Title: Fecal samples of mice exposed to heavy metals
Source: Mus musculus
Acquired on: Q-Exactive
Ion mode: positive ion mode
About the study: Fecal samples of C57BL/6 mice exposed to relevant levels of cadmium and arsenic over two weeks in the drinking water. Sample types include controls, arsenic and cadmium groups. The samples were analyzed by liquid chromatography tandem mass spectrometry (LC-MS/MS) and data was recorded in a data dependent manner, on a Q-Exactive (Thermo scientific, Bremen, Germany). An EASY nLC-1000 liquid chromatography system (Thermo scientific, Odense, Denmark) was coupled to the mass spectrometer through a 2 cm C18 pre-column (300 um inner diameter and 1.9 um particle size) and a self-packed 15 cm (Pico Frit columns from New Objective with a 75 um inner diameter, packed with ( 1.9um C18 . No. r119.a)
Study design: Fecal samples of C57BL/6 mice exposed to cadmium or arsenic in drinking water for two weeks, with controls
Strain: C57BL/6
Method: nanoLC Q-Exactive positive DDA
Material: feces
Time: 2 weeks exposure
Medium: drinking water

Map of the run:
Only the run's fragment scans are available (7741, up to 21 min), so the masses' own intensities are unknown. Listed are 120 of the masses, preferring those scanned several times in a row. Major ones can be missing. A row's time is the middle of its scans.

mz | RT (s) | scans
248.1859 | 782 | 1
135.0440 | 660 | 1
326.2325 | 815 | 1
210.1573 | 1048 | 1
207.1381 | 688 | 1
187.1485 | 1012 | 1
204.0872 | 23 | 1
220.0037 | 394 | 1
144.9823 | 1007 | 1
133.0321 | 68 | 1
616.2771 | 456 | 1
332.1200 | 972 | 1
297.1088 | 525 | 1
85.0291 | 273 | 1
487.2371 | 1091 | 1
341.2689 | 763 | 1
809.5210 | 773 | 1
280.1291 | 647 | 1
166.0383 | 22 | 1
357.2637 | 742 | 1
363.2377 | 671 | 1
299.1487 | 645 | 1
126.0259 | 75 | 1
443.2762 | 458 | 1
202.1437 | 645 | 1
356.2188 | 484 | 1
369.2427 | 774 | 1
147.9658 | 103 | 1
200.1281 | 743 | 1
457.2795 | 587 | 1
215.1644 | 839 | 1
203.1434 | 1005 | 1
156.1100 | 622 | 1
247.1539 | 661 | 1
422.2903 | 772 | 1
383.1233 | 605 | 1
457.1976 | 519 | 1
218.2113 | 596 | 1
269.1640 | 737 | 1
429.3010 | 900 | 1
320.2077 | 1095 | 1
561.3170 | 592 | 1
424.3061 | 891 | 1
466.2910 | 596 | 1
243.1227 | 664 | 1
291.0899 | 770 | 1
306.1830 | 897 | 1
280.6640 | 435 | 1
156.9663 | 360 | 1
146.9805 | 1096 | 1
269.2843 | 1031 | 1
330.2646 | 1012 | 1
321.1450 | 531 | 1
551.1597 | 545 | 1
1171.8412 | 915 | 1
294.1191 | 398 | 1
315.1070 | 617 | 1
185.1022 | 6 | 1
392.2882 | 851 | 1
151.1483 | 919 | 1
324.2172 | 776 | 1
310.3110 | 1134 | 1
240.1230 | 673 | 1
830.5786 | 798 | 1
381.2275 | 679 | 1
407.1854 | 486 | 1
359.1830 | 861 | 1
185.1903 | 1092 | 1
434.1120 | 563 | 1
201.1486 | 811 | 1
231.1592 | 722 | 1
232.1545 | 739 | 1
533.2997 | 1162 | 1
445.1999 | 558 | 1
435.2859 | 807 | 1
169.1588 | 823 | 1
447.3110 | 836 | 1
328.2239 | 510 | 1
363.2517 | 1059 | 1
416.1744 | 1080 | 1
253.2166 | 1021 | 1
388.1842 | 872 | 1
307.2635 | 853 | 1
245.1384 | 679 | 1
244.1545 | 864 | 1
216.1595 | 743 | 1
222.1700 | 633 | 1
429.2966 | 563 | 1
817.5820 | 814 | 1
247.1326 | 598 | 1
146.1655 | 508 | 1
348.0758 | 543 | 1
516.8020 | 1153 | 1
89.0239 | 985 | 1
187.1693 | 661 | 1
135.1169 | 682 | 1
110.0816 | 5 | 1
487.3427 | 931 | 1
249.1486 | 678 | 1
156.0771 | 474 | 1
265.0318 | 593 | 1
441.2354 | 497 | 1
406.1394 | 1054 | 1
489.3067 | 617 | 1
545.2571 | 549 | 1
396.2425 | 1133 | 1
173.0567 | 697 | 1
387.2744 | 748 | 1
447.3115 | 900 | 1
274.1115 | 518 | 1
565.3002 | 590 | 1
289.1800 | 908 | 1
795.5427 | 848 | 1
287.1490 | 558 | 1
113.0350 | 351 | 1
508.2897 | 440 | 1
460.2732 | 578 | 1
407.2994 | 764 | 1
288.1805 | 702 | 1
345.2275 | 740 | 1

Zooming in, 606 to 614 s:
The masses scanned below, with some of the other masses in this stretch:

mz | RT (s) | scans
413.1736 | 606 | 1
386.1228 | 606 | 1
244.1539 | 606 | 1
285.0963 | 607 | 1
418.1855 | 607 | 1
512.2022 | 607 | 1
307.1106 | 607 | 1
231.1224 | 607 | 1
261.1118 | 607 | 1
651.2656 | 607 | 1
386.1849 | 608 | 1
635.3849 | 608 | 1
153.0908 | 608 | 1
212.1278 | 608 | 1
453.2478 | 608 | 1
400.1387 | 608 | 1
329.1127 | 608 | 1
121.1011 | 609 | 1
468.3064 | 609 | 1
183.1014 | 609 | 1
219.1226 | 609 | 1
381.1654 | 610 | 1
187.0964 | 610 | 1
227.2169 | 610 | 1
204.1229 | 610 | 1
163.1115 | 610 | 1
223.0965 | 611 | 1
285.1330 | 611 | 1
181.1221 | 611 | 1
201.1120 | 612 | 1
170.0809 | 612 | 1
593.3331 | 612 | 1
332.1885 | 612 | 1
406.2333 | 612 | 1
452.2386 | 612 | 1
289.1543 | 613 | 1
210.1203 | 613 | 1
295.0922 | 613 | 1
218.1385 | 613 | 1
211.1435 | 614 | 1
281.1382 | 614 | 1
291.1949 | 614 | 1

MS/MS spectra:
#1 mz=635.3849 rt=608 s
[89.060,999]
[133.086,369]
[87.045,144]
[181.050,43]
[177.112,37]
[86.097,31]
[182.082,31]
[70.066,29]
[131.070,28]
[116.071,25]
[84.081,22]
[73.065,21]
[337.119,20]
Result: Likely HO-PEG14-OH, OCCOCCOCCOCCOCCOCCOCCOCCOCCOCCOCCOCCOCCOCCO (C28H58O15, [M+H]+). Likely class: Organooxygen compounds.
Candidates for C28H58O15 [M+H]+, with the chance of each: HO-PEG14-OH, OCCOCCOCCOCCOCCOCCOCCOCCOCCOCCOCCOCCOCCOCCO (0.81); something else (0.19)
Peaks: 87.045 = C4H7O2+; 89.060 = C4H9O2+ (piece *CCOCCO); 133.086 = C6H13O3+ (piece *CCOCCOCCO); 181.050 = C9H9O4+

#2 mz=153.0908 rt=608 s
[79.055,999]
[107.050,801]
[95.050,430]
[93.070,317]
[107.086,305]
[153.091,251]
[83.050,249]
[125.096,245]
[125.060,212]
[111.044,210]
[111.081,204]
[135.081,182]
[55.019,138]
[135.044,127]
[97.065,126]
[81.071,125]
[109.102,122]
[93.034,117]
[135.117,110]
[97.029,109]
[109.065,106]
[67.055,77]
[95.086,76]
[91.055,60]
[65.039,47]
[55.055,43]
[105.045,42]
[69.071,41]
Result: Composition C9H13O2+; not identified further.
Peaks: 55.019 = C3H3O+ (C6H10O lost); 55.055 = C4H7+ (C5H6O2 lost); 65.039 = C5H5+ (C4H8O2 lost); 67.055 = C5H7+ (C4H6O2 lost); 69.071 = C5H9+ (C4H4O2 lost); 79.055 = C6H7+ (C3H6O2 lost); 81.071 = C6H9+ (C3H4O2 lost); 83.050 = C5H7O+ (C4H6O lost); 91.055 = C7H7+ (C2H6O2 lost); 93.034 = C6H5O+ (C3H8O lost); 93.070 = C7H9+ (C2H4O2 lost); 95.050 = C6H7O+ (C3H6O lost); 95.086 = C7H11+ (C2H2O2 lost); 97.029 = C5H5O2+ (C4H8 lost); 97.065 = C6H9O+ (C3H4O lost); 107.050 = C7H7O+ (C2H6O lost); 107.086 = C8H11+ (CH2O2 lost); 109.065 = C7H9O+ (C2H4O lost); 109.102 = C8H13+ (CO2 lost); 111.044 = C6H7O2+ (C3H6 lost); 111.081 = C7H11O+ (C2H2O lost); 125.060 = C7H9O2+ (C2H4 lost); 125.096 = C8H13O+ (CO lost); 135.081 = C9H11O+ (H2O lost); 153.091 = C9H13O2+ precursor

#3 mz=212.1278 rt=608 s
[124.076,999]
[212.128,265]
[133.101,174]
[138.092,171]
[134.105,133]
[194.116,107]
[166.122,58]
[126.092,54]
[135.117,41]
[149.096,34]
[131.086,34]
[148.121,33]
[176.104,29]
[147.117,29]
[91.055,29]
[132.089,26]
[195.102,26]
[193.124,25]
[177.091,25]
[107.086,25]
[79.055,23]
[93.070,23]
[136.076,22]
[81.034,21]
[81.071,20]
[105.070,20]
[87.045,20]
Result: Composition C11H18NO3+; not identified further.
Peaks: 124.076 = C7H10NO+ (C4H8O2 lost); 126.092 = C7H12NO+ (C4H6O2 lost); 133.101 = C10H13+ (CH5NO3 lost); 135.117 = C10H15+ (CH3NO3 lost); 138.092 = C8H12NO+ (C3H6O2 lost); 166.122 = C10H16NO+ (CH2O2 lost); 212.128 = C11H18NO3+ precursor

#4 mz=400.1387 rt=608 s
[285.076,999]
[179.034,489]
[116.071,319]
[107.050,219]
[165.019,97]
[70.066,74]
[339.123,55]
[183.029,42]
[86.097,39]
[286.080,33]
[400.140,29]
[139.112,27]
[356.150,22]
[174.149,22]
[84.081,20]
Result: Likely formula C21H21NO7 ([M+H]+, ion C21H22NO7+).
Peaks: 70.066 = C4H8N+; 107.050 = C7H7O+; 116.071 = C5H10NO2+; 165.019 = C8H5O4+; 179.034 = C9H7O4+; 183.029 = C8H7O5+; 285.076 = C16H13O5+; 339.123 = C20H19O5+ (CH3NO2 lost); 400.140 = C21H22NO7+ precursor

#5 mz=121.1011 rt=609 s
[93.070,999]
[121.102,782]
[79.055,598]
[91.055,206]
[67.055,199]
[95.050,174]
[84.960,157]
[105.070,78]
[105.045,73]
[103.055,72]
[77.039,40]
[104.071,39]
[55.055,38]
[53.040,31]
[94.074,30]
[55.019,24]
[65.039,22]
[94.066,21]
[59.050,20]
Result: Composition C9H13+; not identified further.
Candidates for C9H14O [M+H-H2O]+, with the chance of each: 2-methylocta-3,5,7-trien-2-ol, C=CC=CC=CC(C)(C)O (0.06); nona-3,5,7-trien-2-ol, CC=CC=CC=CC(C)O (0.06); 2,6-dimethylhept-5-en-3-yn-2-ol, CC(C)=CC#CC(C)(C)O (0.04); something else (0.84)
Peaks: 67.055 = C5H7+ (C4H6 lost); 77.039 = C6H5+ (C3H8 lost); 79.055 = C6H7+ (C3H6 lost); 91.055 = C7H7+ (C2H6 lost); 93.070 = C7H9+ (C2H4 lost); 105.070 = C8H9+ (CH4 lost); 121.102 = C9H13+ precursor

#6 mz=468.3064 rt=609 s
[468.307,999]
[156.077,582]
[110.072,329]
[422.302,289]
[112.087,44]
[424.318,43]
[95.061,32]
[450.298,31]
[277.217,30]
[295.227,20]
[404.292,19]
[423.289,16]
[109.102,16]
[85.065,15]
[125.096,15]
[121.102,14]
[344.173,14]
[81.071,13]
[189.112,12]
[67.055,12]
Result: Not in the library, but it fragments like *NC(Cc1cnc[nH]1)C(=O)O with * = one 13:1 alkyl chain offset by +132.0423 = +C5H8O4. So [M+H]+ of C24H41N3O6. The scaffold is a hypothesis.
Peaks: 95.061 = C5H7N2+; 110.072 = C5H8N3+; 112.087 = C5H10N3+; 156.077 = C6H10N3O2+; 189.112 = C9H17O4+; 422.302 = C23H40N3O4+ (CH2O2 lost); 424.318 = C23H42N3O4+ (CO2 lost); 468.307 = C24H42N3O6+ precursor

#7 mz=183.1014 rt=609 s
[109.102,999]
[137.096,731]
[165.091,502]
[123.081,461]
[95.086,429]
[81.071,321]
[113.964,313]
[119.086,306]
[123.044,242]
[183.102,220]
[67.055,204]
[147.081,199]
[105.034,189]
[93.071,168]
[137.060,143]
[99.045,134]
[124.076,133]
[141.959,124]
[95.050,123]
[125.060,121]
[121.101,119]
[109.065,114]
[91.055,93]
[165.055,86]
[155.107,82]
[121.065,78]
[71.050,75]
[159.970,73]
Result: Composition C10H15O3+; not identified further.
Peaks: 67.055 = C5H7+; 71.050 = C4H7O+; 81.071 = C6H9+; 91.055 = C7H7+ (C3H8O3 lost); 93.071 = C7H9+ (C3H6O3 lost); 95.050 = C6H7O+ (C4H8O2 lost); 95.086 = C7H11+ (C3H4O3 lost); 99.045 = C5H7O2+ (C5H8O lost); 105.034 = C7H5O+; 109.065 = C7H9O+ (C3H6O2 lost); 109.102 = C8H13+ (C2H2O3 lost); 119.086 = C9H11+ (CH2O2 + H2O lost); 121.065 = C8H9O+ (C2H6O2 lost); 121.101 = C9H13+ (CH2O3 lost); 123.044 = C7H7O2+ (C3H8O lost); 123.081 = C8H11O+ (C2H4O2 lost); 125.060 = C7H9O2+ (C3H6O lost); 137.060 = C8H9O2+ (C2H6O lost); 137.096 = C9H13O+ (CH2O2 lost); 147.081 = C10H11O+ (2 H2O lost); 155.107 = C9H15O2+ (CO lost); 165.091 = C10H13O2+ (H2O lost); 183.102 = C10H15O3+ precursor

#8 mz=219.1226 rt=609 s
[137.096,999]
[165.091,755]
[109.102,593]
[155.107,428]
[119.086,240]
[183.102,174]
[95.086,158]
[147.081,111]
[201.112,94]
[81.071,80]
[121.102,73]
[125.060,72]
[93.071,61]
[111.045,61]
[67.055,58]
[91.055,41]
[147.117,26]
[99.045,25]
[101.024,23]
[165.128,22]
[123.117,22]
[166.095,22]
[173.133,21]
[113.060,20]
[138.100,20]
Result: Likely formula C10H18O5 ([M+H]+, ion C10H19O5+).
Peaks: 67.055 = C5H7+; 81.071 = C6H9+; 91.055 = C7H7+; 93.071 = C7H9+; 95.086 = C7H11+; 109.102 = C8H13+; 111.045 = C6H7O2+; 119.086 = C9H11+; 121.102 = C9H13+; 125.060 = C7H9O2+; 137.096 = C9H13O+; 147.081 = C10H11O+; 155.107 = C9H15O2+ (CH2O2 + H2O lost); 165.091 = C10H13O2+ (3 H2O lost); 183.102 = C10H15O3+ (2 H2O lost); 201.112 = C10H17O4+ (H2O lost)

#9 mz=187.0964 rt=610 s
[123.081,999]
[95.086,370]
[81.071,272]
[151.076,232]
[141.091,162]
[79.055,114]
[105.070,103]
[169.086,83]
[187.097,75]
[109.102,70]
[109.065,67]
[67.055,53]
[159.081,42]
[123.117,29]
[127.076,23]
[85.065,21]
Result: Composition C9H15O4+; not identified further.
Peaks: 67.055 = C5H7+; 79.055 = C6H7+; 81.071 = C6H9+; 95.086 = C7H11+ (C2H4O4 lost); 105.070 = C8H9+; 109.065 = C7H9O+ (C2H6O3 lost); 109.102 = C8H13+ (CH2O4 lost); 123.081 = C8H11O+ (CH2O2 + H2O lost); 141.091 = C8H13O2+ (CH2O2 lost); 151.076 = C9H11O2+ (2 H2O lost); 169.086 = C9H13O3+ (H2O lost); 187.097 = C9H15O4+ precursor

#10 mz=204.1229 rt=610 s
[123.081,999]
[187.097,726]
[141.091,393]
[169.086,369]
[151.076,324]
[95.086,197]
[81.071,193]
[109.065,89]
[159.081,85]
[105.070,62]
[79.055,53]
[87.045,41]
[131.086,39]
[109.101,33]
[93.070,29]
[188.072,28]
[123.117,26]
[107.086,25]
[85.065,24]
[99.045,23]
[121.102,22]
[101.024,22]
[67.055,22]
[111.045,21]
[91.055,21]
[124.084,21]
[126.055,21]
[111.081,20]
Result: Likely formula C9H14O4 ([M+NH4]+, ion C9H18NO4+).
Peaks: 79.055 = C6H7+; 81.071 = C6H9+; 87.045 = C4H7O2+; 95.086 = C7H11+; 105.070 = C8H9+; 109.065 = C7H9O+; 123.081 = C8H11O+; 141.091 = C8H13O2+ (CH5NO2 lost); 151.076 = C9H11O2+ (2 H2O + NH3 lost); 169.086 = C9H13O3+ (H2O + NH3 lost); 187.097 = C9H15O4+ (NH3 lost)

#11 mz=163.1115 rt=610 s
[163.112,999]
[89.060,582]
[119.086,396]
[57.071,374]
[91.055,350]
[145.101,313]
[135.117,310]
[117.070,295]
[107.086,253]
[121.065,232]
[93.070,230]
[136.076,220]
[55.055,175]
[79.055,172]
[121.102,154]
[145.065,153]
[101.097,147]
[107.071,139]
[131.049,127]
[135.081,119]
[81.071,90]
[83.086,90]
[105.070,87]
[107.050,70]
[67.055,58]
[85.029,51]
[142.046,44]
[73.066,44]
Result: Composition C11H15O+; not identified further.
Peaks: 55.055 = C4H7+; 57.071 = C4H9+; 67.055 = C5H7+ (C6H8O lost); 73.066 = C4H9O+ (C7H6 lost); 79.055 = C6H7+ (C5H8O lost); 81.071 = C6H9+ (C5H6O lost); 83.086 = C6H11+ (C5H4O lost); 91.055 = C7H7+ (C4H8O lost); 93.070 = C7H9+ (C4H6O lost); 105.070 = C8H9+ (C3H6O lost); 107.050 = C7H7O+ (C4H8 lost); 107.086 = C8H11+ (C3H4O lost); 117.070 = C9H9+ (C2H6O lost); 119.086 = C9H11+ (C2H4O lost); 121.065 = C8H9O+ (C3H6 lost); 121.102 = C9H13+ (C2H2O lost); 135.081 = C9H11O+ (C2H4 lost); 135.117 = C10H15+ (CO lost); 145.101 = C11H13+ (H2O lost); 163.112 = C11H15O+ precursor

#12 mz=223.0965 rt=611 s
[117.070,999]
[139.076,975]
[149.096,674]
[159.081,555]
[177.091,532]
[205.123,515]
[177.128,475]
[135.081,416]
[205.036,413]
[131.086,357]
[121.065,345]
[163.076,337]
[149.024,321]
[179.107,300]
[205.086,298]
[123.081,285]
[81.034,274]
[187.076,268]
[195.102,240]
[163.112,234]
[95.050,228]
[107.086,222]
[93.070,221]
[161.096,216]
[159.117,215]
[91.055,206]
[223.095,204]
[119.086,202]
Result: Likely formula C12H14O4 ([M+H]+, ion C12H15O4+).
Peaks: 81.034 = C5H5O+; 91.055 = C7H7+; 93.070 = C7H9+; 95.050 = C6H7O+; 107.086 = C8H11+; 117.070 = C9H9+; 119.086 = C9H11+; 121.065 = C8H9O+; 123.081 = C8H11O+; 131.086 = C10H11+ (C2H4O4 lost); 135.081 = C9H11O+ (C3H4O3 lost); 139.076 = C8H11O2+ (C4H4O2 lost); 149.024 = C8H5O3+ (C4H10O lost); 149.096 = C10H13O+ (C2H2O3 lost); 159.081 = C11H11O+ (CH2O2 + H2O lost); 161.096 = C11H13O+ (CH2O3 lost); 163.076 = C10H11O2+ (C2H4O2 lost); 177.091 = C11H13O2+ (CH2O2 lost); 179.107 = C11H15O2+ (CO2 lost); 187.076 = C12H11O2+ (2 H2O lost); 195.102 = C11H15O3+ (CO lost); 205.086 = C12H13O3+ (H2O lost)

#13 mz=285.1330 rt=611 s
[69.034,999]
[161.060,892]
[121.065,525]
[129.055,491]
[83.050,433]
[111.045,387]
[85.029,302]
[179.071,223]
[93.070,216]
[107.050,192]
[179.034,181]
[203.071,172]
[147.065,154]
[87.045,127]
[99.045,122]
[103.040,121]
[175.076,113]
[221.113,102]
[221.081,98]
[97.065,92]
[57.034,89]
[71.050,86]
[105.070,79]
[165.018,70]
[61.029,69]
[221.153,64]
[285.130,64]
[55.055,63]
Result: Tentative composition C14H21O6+.
Peaks: 55.055 = C4H7+; 57.034 = C3H5O+; 61.029 = C2H5O2+; 69.034 = C4H5O+; 71.050 = C4H7O+; 83.050 = C5H7O+; 85.029 = C4H5O2+; 87.045 = C4H7O2+; 93.070 = C7H9+; 97.065 = C6H9O+; 99.045 = C5H7O2+; 103.040 = C4H7O3+; 105.070 = C8H9+; 107.050 = C7H7O+; 111.045 = C6H7O2+; 121.065 = C8H9O+; 129.055 = C6H9O3+; 147.065 = C6H11O4+; 175.076 = C11H11O2+; 179.071 = C10H11O3+; 203.071 = C12H11O3+; 221.081 = C12H13O4+

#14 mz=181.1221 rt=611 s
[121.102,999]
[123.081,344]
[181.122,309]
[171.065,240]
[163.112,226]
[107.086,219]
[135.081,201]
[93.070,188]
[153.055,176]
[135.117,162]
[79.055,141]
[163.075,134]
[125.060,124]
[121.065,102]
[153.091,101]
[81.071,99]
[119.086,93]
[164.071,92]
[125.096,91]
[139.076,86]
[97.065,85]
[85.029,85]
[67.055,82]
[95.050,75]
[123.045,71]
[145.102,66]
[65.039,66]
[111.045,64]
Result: Composition C11H17O2+; not identified further.
Peaks: 65.039 = C5H5+; 67.055 = C5H7+; 79.055 = C6H7+; 81.071 = C6H9+; 85.029 = C4H5O2+ (C7H12 lost); 93.070 = C7H9+ (C4H8O2 lost); 95.050 = C6H7O+ (C5H10O lost); 97.065 = C6H9O+ (C5H8O lost); 107.086 = C8H11+ (C3H6O2 lost); 111.045 = C6H7O2+ (C5H10 lost); 119.086 = C9H11+ (C2H6O2 lost); 121.065 = C8H9O+ (C3H8O lost); 121.102 = C9H13+ (C2H4O2 lost); 123.045 = C7H7O2+ (C4H10 lost); 123.081 = C8H11O+ (C3H6O lost); 125.060 = C7H9O2+ (C4H8 lost); 125.096 = C8H13O+ (C3H4O lost); 135.081 = C9H11O+ (C2H6O lost); 135.117 = C10H15+ (CH2O2 lost); 139.076 = C8H11O2+ (C3H6 lost); 145.102 = C11H13+ (2 H2O lost); 153.091 = C9H13O2+ (C2H4 lost); 163.112 = C11H15O+ (H2O lost); 181.122 = C11H17O2+ precursor

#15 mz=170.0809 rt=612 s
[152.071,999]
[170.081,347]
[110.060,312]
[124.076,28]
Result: Composition C8H12NO3+; not identified further.
Peaks: 110.060 = C6H8NO+ (C2H4O2 lost); 152.071 = C8H10NO2+ (H2O lost); 170.081 = C8H12NO3+ precursor

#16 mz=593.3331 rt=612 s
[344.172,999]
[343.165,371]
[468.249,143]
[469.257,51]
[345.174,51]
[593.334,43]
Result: Likely formula C33H44N4O6 ([M+H]+, ion C33H45N4O6+). Likely class: Tetrapyrroles and derivatives.
Candidates for C33H44N4O6 [M+H]+, with the chance of each: CCC1=C(C)C(Cc2[nH]c(C=C3N=C(CC4NC(=O)C(C)C4CC)C(C)=C3CCC(=O)O)c(CCC(=O)O)c2C)NC1=O (in silico) (0.16); something else (0.84)
Peaks: 343.165 = C19H23N2O4+; 344.172 = C14H24N4O6+•; 468.249 = C26H34N3O5+; 593.334 = C33H45N4O6+ precursor

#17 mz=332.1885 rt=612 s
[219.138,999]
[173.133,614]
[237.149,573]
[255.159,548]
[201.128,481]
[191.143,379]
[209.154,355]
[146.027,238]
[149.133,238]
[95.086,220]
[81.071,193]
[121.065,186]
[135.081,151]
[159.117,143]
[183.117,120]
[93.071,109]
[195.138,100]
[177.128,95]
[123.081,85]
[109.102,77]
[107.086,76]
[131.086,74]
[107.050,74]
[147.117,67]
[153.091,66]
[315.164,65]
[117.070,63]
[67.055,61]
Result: Composition C16H30NO4S+; not identified further.
Peaks: 67.055 = C5H7+; 81.071 = C6H9+; 93.071 = C7H9+; 95.086 = C7H11+; 107.050 = C7H7O+; 107.086 = C8H11+; 109.102 = C8H13+; 117.070 = C9H9+; 121.065 = C8H9O+; 123.081 = C8H11O+; 131.086 = C10H11+; 135.081 = C9H11O+; 147.117 = C11H15+; 149.133 = C11H17+; 153.091 = C9H13O2+; 159.117 = C12H15+; 173.133 = C13H17+; 177.128 = C12H17O+; 183.117 = C14H15+; 191.143 = C13H19O+; 195.138 = C12H19O2+; 201.128 = C14H17O+; 209.154 = C13H21O2+; 219.138 = C14H19O2+; 237.149 = C14H21O3+; 255.159 = C14H23O4+ (C2H7NS lost); 315.164 = C16H27O4S+ (NH3 lost)

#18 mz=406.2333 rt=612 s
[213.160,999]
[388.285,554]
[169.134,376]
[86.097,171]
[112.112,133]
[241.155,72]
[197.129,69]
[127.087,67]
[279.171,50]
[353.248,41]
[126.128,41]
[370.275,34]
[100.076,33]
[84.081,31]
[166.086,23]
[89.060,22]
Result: Likely formula C21H31N3O5 ([M+H]+, ion C21H32N3O5+).
Peaks: 86.097 = C5H12N+; 112.112 = C7H14N+; 126.128 = C8H16N+; 127.087 = C6H11N2O+; 169.134 = C9H17N2O+; 197.129 = C10H17N2O2+; 213.160 = C11H21N2O2+; 241.155 = C12H21N2O3+; 279.171 = C15H23N2O3+

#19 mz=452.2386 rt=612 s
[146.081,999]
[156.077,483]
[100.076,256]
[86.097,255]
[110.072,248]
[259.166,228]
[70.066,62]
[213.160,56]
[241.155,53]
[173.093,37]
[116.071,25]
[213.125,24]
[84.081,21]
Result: Likely formula C22H33N3O7 ([M+H]+, ion C22H34N3O7+).
Peaks: 70.066 = C4H8N+; 86.097 = C5H12N+; 100.076 = C5H10NO+; 110.072 = C5H8N3+; 146.081 = C6H12NO3+; 156.077 = C6H10N3O2+; 213.160 = C11H21N2O2+; 241.155 = C12H21N2O3+; 259.166 = C12H23N2O4+

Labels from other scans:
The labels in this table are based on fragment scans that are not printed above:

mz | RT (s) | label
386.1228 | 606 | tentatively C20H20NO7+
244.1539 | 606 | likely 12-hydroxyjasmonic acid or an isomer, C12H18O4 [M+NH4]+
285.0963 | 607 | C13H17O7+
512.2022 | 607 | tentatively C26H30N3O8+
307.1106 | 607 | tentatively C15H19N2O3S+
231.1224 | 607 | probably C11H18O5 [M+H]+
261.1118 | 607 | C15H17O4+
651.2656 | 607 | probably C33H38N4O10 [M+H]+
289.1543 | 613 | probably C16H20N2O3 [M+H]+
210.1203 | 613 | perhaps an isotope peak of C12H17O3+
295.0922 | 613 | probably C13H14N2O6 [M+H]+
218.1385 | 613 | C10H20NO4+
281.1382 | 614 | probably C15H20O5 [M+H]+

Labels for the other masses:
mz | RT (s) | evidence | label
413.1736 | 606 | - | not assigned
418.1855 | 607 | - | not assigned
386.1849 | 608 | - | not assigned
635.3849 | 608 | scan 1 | likely HO-PEG14-OH, C28H58O15 [M+H]+, usually a lab contaminant
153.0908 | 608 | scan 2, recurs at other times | C9H13O2+ (perhaps background, or a peak's tail)
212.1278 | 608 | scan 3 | C11H18NO3+
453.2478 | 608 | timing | probably [2M+H]+ of the molecule that gives 244.1539 (likely 12-hydroxyjasmonic acid or an isomer)
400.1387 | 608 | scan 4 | probably C21H21NO7 [M+H]+
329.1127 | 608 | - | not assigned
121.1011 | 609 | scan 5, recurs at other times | C9H13+ (perhaps background, or a peak's tail)
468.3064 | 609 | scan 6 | probably C24H41N3O6 [M+H]+
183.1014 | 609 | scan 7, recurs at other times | C10H15O3+ (perhaps background, or a peak's tail)
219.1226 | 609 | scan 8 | probably C10H18O5 [M+H]+
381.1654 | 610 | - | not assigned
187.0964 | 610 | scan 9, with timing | probably [M+H]+ of the molecule that gives 204.1229 (C9H14O4)
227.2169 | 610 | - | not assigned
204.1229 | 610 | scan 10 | probably C9H14O4 [M+NH4]+
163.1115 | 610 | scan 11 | C11H15O+
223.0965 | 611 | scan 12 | probably C12H14O4 [M+H]+
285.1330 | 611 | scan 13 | tentatively C14H21O6+
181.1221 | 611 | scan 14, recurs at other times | C11H17O2+ (perhaps background, or a peak's tail)
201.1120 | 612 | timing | probably [M+H-H2O]+ of the molecule that gives 219.1226 (C10H18O5)
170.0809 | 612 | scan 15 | C8H12NO3+
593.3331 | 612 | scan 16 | probably C33H44N4O6 [M+H]+
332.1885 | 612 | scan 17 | C16H30NO4S+
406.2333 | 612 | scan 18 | probably C21H31N3O5 [M+H]+
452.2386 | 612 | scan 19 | probably C22H33N3O7 [M+H]+
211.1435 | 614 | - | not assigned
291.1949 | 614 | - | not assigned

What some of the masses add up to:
- At 606 s, 2 masses probably come from one molecule, likely 12-hydroxyjasmonic acid or an isomer (C12H18O4): 244.1539 [M+NH4]+ and 453.2478 [2M+H]+.
- At 609 s, 2 masses probably come from one molecule, C10H18O5: 219.1226 [M+H]+ and 201.1120 [M+H-H2O]+.
- At 610 s, 2 masses probably come from one molecule, C9H14O4: 204.1229 [M+NH4]+ and 187.0964 [M+H]+.